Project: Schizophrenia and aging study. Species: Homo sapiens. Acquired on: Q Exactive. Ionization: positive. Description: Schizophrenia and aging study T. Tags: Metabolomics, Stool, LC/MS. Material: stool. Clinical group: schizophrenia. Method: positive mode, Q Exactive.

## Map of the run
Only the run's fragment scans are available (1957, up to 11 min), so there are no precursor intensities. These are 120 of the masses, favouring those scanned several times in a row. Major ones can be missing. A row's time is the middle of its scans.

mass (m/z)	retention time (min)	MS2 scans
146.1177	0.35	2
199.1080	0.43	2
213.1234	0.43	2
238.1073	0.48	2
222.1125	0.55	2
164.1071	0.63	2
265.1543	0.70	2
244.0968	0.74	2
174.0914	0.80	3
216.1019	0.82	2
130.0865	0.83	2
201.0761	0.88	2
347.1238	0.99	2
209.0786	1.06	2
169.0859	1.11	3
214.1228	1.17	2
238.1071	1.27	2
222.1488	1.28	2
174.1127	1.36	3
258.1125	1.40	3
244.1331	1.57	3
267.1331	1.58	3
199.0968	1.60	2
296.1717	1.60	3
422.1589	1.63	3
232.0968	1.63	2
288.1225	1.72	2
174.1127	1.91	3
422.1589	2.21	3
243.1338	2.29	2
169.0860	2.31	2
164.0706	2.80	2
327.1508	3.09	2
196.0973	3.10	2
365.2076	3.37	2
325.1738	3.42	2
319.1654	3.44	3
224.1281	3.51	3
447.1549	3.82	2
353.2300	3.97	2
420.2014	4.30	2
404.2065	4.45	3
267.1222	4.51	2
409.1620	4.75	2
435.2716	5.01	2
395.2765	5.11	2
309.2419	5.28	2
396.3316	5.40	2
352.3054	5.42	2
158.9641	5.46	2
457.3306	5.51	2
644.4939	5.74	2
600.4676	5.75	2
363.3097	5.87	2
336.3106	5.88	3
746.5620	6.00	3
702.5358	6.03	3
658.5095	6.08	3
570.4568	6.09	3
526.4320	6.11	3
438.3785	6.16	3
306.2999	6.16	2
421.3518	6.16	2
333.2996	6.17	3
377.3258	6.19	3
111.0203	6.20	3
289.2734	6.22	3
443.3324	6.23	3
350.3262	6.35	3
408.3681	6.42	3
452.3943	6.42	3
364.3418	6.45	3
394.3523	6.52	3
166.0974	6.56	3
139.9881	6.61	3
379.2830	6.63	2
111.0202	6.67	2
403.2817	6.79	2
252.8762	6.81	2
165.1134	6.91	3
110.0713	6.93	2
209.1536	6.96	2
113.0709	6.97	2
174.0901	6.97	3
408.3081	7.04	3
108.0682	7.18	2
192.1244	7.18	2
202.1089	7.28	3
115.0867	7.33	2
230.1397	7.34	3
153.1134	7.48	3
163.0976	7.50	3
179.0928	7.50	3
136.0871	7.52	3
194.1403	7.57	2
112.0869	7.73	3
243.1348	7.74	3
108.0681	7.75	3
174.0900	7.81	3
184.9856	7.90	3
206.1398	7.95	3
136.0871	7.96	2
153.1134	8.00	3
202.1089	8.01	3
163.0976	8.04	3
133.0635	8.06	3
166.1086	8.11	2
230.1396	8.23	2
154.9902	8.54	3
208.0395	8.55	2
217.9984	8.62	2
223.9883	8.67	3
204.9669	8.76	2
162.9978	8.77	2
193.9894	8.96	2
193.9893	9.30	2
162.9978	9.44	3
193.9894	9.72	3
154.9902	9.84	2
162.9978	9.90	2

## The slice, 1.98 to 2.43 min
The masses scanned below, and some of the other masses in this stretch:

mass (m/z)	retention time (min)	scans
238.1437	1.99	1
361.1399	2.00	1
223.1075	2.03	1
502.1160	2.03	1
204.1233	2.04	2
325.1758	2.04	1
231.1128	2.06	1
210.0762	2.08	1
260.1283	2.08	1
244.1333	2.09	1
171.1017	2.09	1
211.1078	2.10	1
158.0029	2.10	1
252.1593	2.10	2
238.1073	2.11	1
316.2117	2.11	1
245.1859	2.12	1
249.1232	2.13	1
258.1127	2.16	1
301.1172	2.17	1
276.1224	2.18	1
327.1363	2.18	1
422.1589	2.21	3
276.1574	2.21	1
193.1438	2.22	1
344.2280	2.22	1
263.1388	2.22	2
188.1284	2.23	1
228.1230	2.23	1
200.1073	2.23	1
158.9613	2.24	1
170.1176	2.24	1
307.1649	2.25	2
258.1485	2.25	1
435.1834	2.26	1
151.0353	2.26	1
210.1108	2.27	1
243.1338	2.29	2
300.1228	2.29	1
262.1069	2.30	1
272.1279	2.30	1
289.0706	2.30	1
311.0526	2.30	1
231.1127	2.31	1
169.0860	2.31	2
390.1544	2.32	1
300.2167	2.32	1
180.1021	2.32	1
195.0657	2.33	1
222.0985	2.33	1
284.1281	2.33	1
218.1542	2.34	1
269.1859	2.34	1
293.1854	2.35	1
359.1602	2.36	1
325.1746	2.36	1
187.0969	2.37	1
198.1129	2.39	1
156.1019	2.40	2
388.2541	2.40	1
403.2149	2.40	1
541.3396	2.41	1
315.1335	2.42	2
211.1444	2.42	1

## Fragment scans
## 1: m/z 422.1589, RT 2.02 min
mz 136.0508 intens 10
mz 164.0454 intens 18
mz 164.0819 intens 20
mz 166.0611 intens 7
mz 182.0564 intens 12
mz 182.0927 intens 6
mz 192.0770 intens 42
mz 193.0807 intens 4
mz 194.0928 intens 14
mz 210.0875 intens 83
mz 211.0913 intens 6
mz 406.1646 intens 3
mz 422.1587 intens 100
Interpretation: Assigned product ions: 210.0875 C9H12N3O3+, 192.0770 C9H10N3O2+, 164.0819 C8H10N3O+. Tentatively O=c1n(CCCN2CCN(c3ccc(O)c(Cl)c3)CC2)nc2n1C=CC(O)C2O (C19H24ClN5O4, [M+H]+).
Candidates for C19H24ClN5O4 [M+H]+, with the chance of each:
  O=c1n(CCCN2CCN(c3ccc(O)c(Cl)c3)CC2)nc2n1C=CC(O)C2O 63%
  other 37%

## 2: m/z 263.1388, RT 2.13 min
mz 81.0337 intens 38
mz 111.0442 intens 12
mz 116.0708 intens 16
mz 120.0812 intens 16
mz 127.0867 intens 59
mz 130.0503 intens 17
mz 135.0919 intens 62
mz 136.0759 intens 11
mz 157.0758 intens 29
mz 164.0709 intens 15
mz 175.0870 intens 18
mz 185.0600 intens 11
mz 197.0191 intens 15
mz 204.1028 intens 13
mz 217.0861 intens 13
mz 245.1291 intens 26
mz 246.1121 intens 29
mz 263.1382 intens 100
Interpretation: Assigned ions: 157.0758 C10H9N2+, 135.0919 C8H11N2+, 127.0867 C6H11N2O+, 81.0337 C5H5O+. Composition C14H19N2O3+; not identified further.

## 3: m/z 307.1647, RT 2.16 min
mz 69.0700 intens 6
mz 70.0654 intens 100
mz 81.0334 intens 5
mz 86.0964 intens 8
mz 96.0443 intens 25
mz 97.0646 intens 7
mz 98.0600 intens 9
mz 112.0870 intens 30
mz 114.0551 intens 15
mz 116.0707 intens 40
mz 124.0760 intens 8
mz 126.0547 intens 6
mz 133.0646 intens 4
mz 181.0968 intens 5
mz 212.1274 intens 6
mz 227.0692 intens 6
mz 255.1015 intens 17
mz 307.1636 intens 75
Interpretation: Fragments: 116.0707 C5H10NO2+, 96.0443 C5H6NO+, 70.0654 C4H8N+. Composition C16H23N2O4+; not identified further.

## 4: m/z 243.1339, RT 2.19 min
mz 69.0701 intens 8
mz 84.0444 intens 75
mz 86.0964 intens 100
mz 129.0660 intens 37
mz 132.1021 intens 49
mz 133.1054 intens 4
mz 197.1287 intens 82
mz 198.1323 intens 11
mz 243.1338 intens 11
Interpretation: Peaks explained: 197.1287 C10H17N2O2+, 86.0964 C5H12N+, 84.0444 C4H6NO+. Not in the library, but it fragments like Pyroglutamylvaline (CC(C)C(NC(=O)C1CCC(=O)N1)C(=O)O) offset by +14.0157 = +CH2. 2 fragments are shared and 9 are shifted. Likely C11H18N2O4, observed as [M+H]+. Most simply one more CH2 (methylated form or homolog), position undetermined. The scaffold is a hypothesis.

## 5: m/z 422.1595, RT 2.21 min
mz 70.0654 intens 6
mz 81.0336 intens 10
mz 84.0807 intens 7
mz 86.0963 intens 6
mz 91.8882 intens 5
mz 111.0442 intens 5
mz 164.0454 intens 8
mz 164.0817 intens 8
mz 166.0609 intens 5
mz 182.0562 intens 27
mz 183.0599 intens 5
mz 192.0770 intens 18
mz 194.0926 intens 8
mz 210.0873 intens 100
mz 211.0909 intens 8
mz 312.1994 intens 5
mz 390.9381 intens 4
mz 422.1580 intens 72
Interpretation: Peaks explained: 210.0873 C9H12N3O3+, 192.0770 C9H10N3O2+, 182.0562 C7H8N3O3+. Likely formula C19H24ClN5O4 ([M+H]+, ion C19H25ClN5O4+).
Candidates for C19H24ClN5O4 [M+H]+, with the chance of each:
  O=c1n(CCCN2CCN(c3ccc(O)c(Cl)c3)CC2)nc2n1C=CC(O)C2O 50%
  other 50%

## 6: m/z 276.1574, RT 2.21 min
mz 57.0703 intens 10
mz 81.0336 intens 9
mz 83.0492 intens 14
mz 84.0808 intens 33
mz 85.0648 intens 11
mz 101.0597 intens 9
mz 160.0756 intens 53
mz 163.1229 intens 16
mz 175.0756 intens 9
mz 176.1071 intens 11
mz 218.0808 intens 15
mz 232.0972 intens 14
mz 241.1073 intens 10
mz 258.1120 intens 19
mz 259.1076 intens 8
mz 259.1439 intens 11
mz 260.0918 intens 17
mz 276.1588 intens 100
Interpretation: Small ions: 85.0648 C5H9O+, 84.0808 C5H10N+, 83.0492 C5H7O+, 81.0336 C5H5O+, 57.0703 C4H9+. Commonly read as 84.0808 (lysine or pipecolate immonium), though other structures fit.

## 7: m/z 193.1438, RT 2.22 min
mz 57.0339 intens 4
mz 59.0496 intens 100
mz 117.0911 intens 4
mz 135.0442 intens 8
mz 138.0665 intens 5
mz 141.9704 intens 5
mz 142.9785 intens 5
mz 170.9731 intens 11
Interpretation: Assigned product ions: 117.0911 C6H13O2+, 59.0496 C3H7O+, 57.0339 C3H5O+. Likely formula C9H20O4 ([M+H]+, ion C9H21O4+). Likely class: Organooxygen compounds.
Candidates for C9H20O4 [M+H]+, with the chance of each:
  2-[2-(2-hydroxypropoxy)propoxy]propan-1-ol, CC(O)COC(C)COC(C)CO 34%
  3-[3-(3-hydroxypropoxy)propoxy]propan-1-ol, OCCCOCCCOCCCO 28%
  1-[2-(2-hydroxypropoxy)propoxy]propan-2-ol, CC(O)COCC(C)OCC(C)O 5%
  other 33%

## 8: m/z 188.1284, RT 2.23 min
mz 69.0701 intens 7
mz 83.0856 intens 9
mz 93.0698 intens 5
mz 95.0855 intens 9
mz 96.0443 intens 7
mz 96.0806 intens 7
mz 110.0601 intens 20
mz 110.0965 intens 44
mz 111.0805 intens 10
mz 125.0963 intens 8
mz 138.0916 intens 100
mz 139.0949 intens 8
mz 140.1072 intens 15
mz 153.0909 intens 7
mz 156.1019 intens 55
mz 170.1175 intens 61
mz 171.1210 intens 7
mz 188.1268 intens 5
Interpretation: Likely formula C9H17NO3 ([M+H]+, ion C9H18NO3+).

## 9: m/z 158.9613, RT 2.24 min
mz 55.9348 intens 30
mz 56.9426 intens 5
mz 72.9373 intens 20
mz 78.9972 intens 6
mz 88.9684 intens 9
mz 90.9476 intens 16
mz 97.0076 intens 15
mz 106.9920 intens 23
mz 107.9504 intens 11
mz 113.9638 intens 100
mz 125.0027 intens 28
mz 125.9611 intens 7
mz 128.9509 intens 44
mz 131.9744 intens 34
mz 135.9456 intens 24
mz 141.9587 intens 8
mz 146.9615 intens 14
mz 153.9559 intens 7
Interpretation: Reads as salt cluster ion.

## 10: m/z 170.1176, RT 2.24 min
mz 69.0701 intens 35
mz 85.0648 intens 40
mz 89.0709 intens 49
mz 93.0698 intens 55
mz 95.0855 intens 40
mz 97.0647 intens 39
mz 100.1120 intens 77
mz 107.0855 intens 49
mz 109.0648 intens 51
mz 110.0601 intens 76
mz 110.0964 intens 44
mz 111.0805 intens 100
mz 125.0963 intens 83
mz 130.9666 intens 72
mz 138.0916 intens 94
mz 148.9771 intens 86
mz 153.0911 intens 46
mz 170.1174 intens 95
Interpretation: Comes out with scan 8, and the two masses fit one molecule, C9H17NO3, as [M+H]+ there and [M+H-H2O]+ here. So this ion is probably C9H16NO2+.

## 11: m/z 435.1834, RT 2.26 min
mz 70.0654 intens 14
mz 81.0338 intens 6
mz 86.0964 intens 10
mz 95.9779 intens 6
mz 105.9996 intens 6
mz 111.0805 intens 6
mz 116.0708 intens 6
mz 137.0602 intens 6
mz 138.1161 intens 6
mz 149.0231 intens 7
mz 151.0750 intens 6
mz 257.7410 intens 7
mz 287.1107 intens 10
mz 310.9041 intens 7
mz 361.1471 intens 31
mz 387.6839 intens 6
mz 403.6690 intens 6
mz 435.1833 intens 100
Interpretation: Small ions: 137.0602 C8H9O2+, 116.0708 C5H10NO2+, 86.0964 C5H12N+, 81.0338 C5H5O+, 70.0654 C4H8N+. Commonly read as 86.0964 (leucine or isoleucine immonium), 70.0654 (proline immonium), though other structures fit.

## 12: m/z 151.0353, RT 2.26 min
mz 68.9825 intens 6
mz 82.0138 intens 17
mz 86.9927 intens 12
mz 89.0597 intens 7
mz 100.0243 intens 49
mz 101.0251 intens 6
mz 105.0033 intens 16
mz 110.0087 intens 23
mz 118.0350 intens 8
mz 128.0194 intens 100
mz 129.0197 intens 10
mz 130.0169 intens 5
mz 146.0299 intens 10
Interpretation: Reads as magnesium adduct ion (MgC5H7N2O2+).

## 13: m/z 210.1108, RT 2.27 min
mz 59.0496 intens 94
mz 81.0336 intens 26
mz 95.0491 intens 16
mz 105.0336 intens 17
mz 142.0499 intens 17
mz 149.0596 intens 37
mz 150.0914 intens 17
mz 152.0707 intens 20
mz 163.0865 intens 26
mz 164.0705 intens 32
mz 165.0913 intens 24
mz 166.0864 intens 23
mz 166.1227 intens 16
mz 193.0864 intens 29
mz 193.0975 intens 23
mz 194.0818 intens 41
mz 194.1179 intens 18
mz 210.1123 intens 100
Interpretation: Small ions: 152.0707 C8H10NO2+, 150.0914 C9H12NO+, 142.0499 C6H8NO3+, 81.0336 C5H5O+, 59.0496 C3H7O+.

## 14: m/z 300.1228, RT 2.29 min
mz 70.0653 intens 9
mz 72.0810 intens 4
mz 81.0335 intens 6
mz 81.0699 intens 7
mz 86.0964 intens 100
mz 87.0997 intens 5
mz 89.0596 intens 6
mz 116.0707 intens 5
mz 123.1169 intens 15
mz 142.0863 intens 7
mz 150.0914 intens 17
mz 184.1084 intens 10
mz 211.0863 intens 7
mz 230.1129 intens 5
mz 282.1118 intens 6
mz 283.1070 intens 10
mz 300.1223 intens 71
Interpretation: Peaks explained: 150.0914 C9H12NO+, 142.0863 C7H12NO2+, 86.0964 C5H12N+, 81.0699 C6H9+, 81.0335 C5H5O+, 70.0653 C4H8N+. Ion formula probably C17H18NO4+.

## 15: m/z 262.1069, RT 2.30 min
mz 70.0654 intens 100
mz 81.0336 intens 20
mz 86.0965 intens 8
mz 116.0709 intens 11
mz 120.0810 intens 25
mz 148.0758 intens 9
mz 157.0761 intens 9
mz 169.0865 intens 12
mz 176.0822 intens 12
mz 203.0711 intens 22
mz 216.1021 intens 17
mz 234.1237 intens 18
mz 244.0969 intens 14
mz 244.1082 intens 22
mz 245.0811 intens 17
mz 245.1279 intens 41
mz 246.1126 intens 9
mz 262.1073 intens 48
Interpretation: Mass differences fit NH3 to 245.0811, H2O to 244.0969, CH2O2 to 216.1021. Assigned product ions: 245.0811 C14H13O4+, 216.1021 C13H14NO2+, 203.0711 C12H11O3+, 120.0810 C8H10N+, 81.0336 C5H5O+, 70.0654 C4H8N+. Likely formula C14H15NO4 ([M+H]+, ion C14H16NO4+).

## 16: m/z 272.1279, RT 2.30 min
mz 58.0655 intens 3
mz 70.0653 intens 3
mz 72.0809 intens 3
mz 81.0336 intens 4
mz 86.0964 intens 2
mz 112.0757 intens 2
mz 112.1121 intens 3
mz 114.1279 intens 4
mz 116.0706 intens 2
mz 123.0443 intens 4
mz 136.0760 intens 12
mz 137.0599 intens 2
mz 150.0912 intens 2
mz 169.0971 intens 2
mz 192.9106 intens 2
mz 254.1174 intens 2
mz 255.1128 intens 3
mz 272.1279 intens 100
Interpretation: Assigned product ions: 136.0760 C8H10NO+, 123.0443 C7H7O2+, 81.0336 C5H5O+. Likely formula C16H17NO3 ([M+H]+, ion C16H18NO3+).

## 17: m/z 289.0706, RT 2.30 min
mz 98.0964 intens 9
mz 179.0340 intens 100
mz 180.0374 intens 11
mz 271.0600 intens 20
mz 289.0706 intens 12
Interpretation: Fragments: 271.0600 C15H11O5+, 179.0340 C9H7O4+. Likely formula C15H12O6 ([M+H]+, ion C15H13O6+).

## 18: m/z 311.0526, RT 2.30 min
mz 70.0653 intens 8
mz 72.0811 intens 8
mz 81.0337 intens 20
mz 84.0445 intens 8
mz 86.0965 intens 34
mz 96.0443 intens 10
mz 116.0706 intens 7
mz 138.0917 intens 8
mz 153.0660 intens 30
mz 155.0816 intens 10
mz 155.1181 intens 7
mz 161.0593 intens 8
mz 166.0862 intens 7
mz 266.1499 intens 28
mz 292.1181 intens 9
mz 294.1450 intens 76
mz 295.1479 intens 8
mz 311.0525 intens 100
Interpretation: Appears at about the same time as scan 17, and the two masses fit one molecule, C15H12O6, as [M+H]+ there and [M+Na]+ here. Without that clue: Small ions: 155.0816 C7H11N2O2+, 153.0660 C7H9N2O2+, 96.0443 C5H6NO+, 86.0965 C5H12N+, 81.0337 C5H5O+. Commonly read as 86.0965 (leucine or isoleucine immonium), though other structures fit.

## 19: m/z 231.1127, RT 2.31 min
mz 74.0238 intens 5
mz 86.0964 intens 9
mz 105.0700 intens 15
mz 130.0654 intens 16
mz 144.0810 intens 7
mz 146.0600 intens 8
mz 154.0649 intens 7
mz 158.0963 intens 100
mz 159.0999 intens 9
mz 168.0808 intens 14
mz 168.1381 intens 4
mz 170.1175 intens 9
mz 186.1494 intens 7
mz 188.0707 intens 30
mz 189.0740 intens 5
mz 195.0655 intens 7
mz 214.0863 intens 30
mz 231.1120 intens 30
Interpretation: The precursor loses H3N (ammonia) to 214.0863. Tentative: Tetrahydroharman-3-carboxylic acid (C13H14N2O2, [M+H]+), CC1NC(C(=O)O)Cc2c1[nH]c1ccccc21, or a close isomer.

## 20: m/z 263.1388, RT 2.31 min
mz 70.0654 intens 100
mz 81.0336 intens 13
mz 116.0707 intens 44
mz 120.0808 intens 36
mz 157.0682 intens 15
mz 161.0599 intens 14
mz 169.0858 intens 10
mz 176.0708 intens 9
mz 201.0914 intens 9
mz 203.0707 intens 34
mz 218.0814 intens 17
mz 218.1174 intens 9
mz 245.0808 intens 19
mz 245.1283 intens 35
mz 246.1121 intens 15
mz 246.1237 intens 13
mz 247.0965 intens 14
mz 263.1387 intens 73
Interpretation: Fragments: 245.1283 C14H17N2O2+, 120.0808 C8H10N+, 116.0707 C5H10NO2+, 70.0654 C4H8N+. Composition C14H19N2O3+; not identified further.

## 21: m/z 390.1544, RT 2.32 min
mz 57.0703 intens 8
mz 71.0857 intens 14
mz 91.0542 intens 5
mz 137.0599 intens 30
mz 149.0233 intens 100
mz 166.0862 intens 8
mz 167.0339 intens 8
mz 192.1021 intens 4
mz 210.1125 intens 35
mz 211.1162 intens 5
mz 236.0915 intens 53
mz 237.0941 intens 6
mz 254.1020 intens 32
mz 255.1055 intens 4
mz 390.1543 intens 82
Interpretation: Small ions: 71.0857 C5H11+, 57.0703 C4H9+. Formula candidates: C20H24NO7+ 0.86.

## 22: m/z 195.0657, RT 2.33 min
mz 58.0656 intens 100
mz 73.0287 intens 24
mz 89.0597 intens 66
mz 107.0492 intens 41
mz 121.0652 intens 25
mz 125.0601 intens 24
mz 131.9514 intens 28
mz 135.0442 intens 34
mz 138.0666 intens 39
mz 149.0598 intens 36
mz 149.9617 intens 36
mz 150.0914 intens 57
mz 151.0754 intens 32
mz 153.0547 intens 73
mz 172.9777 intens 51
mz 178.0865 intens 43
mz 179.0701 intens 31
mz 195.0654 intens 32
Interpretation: Mass differences fit C2H2O to 153.0547, CO2 to 151.0754, CH2O2 to 149.0598, C2H4O2 to 135.0442. Ion formula probably C10H11O4+. This ion alone may not settle the call.

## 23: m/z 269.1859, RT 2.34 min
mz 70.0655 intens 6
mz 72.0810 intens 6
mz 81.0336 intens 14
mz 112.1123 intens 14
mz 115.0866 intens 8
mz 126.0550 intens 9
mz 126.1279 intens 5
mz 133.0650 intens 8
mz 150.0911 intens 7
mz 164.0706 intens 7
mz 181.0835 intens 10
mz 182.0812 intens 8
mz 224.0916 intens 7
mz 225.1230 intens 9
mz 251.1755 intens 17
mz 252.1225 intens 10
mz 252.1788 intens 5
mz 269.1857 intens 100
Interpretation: Mass differences fit H2O to 251.1755. Assigned product ions: 251.1755 C14H23N2O2+, 225.1230 C11H17N2O3+, 133.0650 C9H9O+, 126.0550 C6H8NO2+, 112.1123 C7H14N+, 81.0336 C5H5O+. Ion formula probably C14H25N2O3+.

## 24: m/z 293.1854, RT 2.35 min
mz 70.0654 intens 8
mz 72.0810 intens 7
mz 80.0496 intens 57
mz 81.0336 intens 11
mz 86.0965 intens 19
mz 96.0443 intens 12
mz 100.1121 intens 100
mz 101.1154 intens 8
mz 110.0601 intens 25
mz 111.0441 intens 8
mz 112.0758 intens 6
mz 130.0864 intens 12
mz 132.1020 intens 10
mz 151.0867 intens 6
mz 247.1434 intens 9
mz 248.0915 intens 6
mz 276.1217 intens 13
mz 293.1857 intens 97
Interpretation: Fragment formulas: 100.1121 C6H14N+, 80.0496 C5H6N+. Composition C16H25N2O3+; not identified further.
Candidates for C16H25N2O3 [M]+, with the chance of each:
  CC(C)CC(NC(=O)CCCC[n+]1ccccc1)C(=O)O 20%
  other 80%

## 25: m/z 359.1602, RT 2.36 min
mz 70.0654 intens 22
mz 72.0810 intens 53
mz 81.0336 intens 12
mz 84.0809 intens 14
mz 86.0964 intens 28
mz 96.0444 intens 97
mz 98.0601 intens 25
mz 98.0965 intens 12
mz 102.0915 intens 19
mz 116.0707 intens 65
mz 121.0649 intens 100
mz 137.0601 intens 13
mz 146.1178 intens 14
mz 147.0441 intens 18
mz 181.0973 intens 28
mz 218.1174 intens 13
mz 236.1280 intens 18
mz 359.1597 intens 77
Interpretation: Formula candidates: C19H23N2O5+ 0.89. Top candidate: [M+H]+ of C19H22N2O5. Under C19H23N2O5+: fragment formulas: 121.0649 C8H9O+, 116.0707 C5H10NO2+, 96.0444 C5H6NO+.

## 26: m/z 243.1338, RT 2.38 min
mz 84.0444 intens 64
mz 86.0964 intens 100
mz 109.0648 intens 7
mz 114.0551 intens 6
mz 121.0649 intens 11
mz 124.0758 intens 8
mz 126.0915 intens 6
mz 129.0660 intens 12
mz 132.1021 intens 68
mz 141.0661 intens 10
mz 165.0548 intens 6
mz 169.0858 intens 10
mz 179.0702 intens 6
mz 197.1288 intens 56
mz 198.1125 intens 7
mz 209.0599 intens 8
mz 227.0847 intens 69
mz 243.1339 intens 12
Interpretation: Assigned ions: 132.1021 C6H14NO2+, 86.0964 C5H12N+. Likely formula C11H18N2O4 ([M+H]+, ion C11H19N2O4+).
Candidates for C11H18N2O4 [M+H]+, with the chance of each:
  CC(C)CC1NC(=O)C(CCC(=O)O)NC1=O 15%
  Pyroglutamylleucine, CC(C)CC(NC(=O)C1CCC(=O)N1)C(=O)O 8%
  PyroglutamylIsoleucine, CCC(C)C(NC(=O)C1CCC(=O)N1)C(=O)O 3%
  other 74%

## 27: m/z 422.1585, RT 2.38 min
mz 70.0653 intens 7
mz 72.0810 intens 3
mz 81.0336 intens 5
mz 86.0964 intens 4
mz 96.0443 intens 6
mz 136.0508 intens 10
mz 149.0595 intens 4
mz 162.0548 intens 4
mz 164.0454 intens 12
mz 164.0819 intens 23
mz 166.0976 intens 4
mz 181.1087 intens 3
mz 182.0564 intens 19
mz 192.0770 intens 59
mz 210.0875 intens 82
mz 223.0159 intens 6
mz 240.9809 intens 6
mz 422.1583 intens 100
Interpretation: Peaks explained: 210.0875 C9H12N3O3+, 192.0770 C9H10N3O2+, 182.0564 C7H8N3O3+, 164.0819 C8H10N3O+. Tentatively O=c1n(CCCN2CCN(c3ccc(O)c(Cl)c3)CC2)nc2n1C=CC(O)C2O (C19H24ClN5O4, [M+H]+). Likely class: Diazinanes.
Candidates for C19H24ClN5O4 [M+H]+, with the chance of each:
  O=c1n(CCCN2CCN(c3ccc(O)c(Cl)c3)CC2)nc2n1C=CC(O)C2O 61%
  other 39%

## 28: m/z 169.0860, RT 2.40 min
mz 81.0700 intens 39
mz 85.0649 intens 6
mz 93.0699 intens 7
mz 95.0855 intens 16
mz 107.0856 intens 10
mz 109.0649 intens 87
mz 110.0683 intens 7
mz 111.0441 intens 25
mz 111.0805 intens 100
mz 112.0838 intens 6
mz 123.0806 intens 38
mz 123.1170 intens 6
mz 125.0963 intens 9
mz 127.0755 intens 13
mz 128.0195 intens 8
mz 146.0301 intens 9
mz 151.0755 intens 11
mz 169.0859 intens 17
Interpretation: Assigned ions: 111.0805 C7H11O+, 109.0649 C7H9O+. Composition C9H13O3+; not identified further.

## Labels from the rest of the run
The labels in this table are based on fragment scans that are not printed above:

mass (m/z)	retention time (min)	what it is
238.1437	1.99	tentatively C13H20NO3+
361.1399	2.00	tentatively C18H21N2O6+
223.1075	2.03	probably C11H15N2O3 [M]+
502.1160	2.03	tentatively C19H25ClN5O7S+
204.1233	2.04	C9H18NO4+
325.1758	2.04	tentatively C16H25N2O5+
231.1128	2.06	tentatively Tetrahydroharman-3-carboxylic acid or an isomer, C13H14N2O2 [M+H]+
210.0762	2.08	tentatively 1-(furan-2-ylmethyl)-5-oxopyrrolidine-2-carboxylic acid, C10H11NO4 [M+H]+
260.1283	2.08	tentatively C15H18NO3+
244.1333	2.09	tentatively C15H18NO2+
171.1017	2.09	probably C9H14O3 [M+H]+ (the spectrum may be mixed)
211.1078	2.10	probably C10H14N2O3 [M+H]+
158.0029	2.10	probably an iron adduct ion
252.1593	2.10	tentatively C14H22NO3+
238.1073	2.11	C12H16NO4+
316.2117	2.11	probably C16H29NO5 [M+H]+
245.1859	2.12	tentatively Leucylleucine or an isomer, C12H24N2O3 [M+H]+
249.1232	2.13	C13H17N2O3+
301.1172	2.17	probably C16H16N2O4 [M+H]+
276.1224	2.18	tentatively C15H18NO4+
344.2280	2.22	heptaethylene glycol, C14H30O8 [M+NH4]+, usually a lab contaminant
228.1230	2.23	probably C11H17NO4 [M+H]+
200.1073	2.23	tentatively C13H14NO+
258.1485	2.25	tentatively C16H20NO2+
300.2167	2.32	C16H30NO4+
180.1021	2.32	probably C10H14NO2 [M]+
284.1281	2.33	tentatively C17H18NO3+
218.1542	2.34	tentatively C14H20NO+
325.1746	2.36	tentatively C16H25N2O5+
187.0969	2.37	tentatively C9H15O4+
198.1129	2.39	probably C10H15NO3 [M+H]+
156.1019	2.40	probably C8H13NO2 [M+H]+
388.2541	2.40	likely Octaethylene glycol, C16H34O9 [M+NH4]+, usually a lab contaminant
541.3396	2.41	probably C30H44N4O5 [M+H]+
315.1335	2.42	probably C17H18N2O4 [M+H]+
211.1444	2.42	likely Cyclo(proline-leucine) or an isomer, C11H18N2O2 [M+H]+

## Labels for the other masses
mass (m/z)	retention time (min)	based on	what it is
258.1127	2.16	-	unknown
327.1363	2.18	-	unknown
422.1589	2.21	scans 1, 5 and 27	tentatively O=c1n(CCCN2CCN(c3ccc(O)c(Cl)c3)CC2)nc2n1C=CC(O)C2O, C19H24ClN5O4 [M+H]+
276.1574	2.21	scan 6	unknown
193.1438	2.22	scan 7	probably C9H20O4 [M+H]+
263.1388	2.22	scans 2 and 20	C14H19N2O3+
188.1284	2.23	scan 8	probably C9H17NO3 [M+H]+
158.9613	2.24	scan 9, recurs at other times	probably a salt cluster ion (perhaps background, or a peak's tail)
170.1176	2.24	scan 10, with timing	probably [M+H-H2O]+ of the molecule that gives 188.1284 (C9H17NO3)
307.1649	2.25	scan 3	C16H23N2O4+
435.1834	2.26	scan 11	unknown
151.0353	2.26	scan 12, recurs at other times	probably a magnesium adduct ion (perhaps background, or a peak's tail)
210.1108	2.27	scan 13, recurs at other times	unknown (perhaps background, or a peak's tail)
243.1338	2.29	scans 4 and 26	probably C11H18N2O4 [M+H]+
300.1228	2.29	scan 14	tentatively C17H18NO4+
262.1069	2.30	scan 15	probably C14H15NO4 [M+H]+
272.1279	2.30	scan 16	probably C16H17NO3 [M+H]+
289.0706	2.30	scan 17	probably C15H12O6 [M+H]+
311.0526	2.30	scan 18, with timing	probably [M+Na]+ of the molecule that gives 289.0706 (C15H12O6)
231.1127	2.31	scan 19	tentatively Tetrahydroharman-3-carboxylic acid or an isomer, C13H14N2O2 [M+H]+
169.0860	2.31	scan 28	C9H13O3+
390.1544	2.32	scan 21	unknown
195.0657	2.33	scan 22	tentatively C10H11O4+
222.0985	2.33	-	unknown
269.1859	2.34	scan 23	tentatively C14H25N2O3+
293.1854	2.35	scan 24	C16H25N2O3+
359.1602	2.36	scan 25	unknown
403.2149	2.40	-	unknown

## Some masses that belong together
- At 2.23 min, 2 masses probably come from one molecule, C9H17NO3: 188.1284 [M+H]+ and 170.1176 [M+H-H2O]+.
- At 2.30 min, 2 masses probably come from one molecule, C15H12O6: 289.0706 [M+H]+ and 311.0526 [M+Na]+.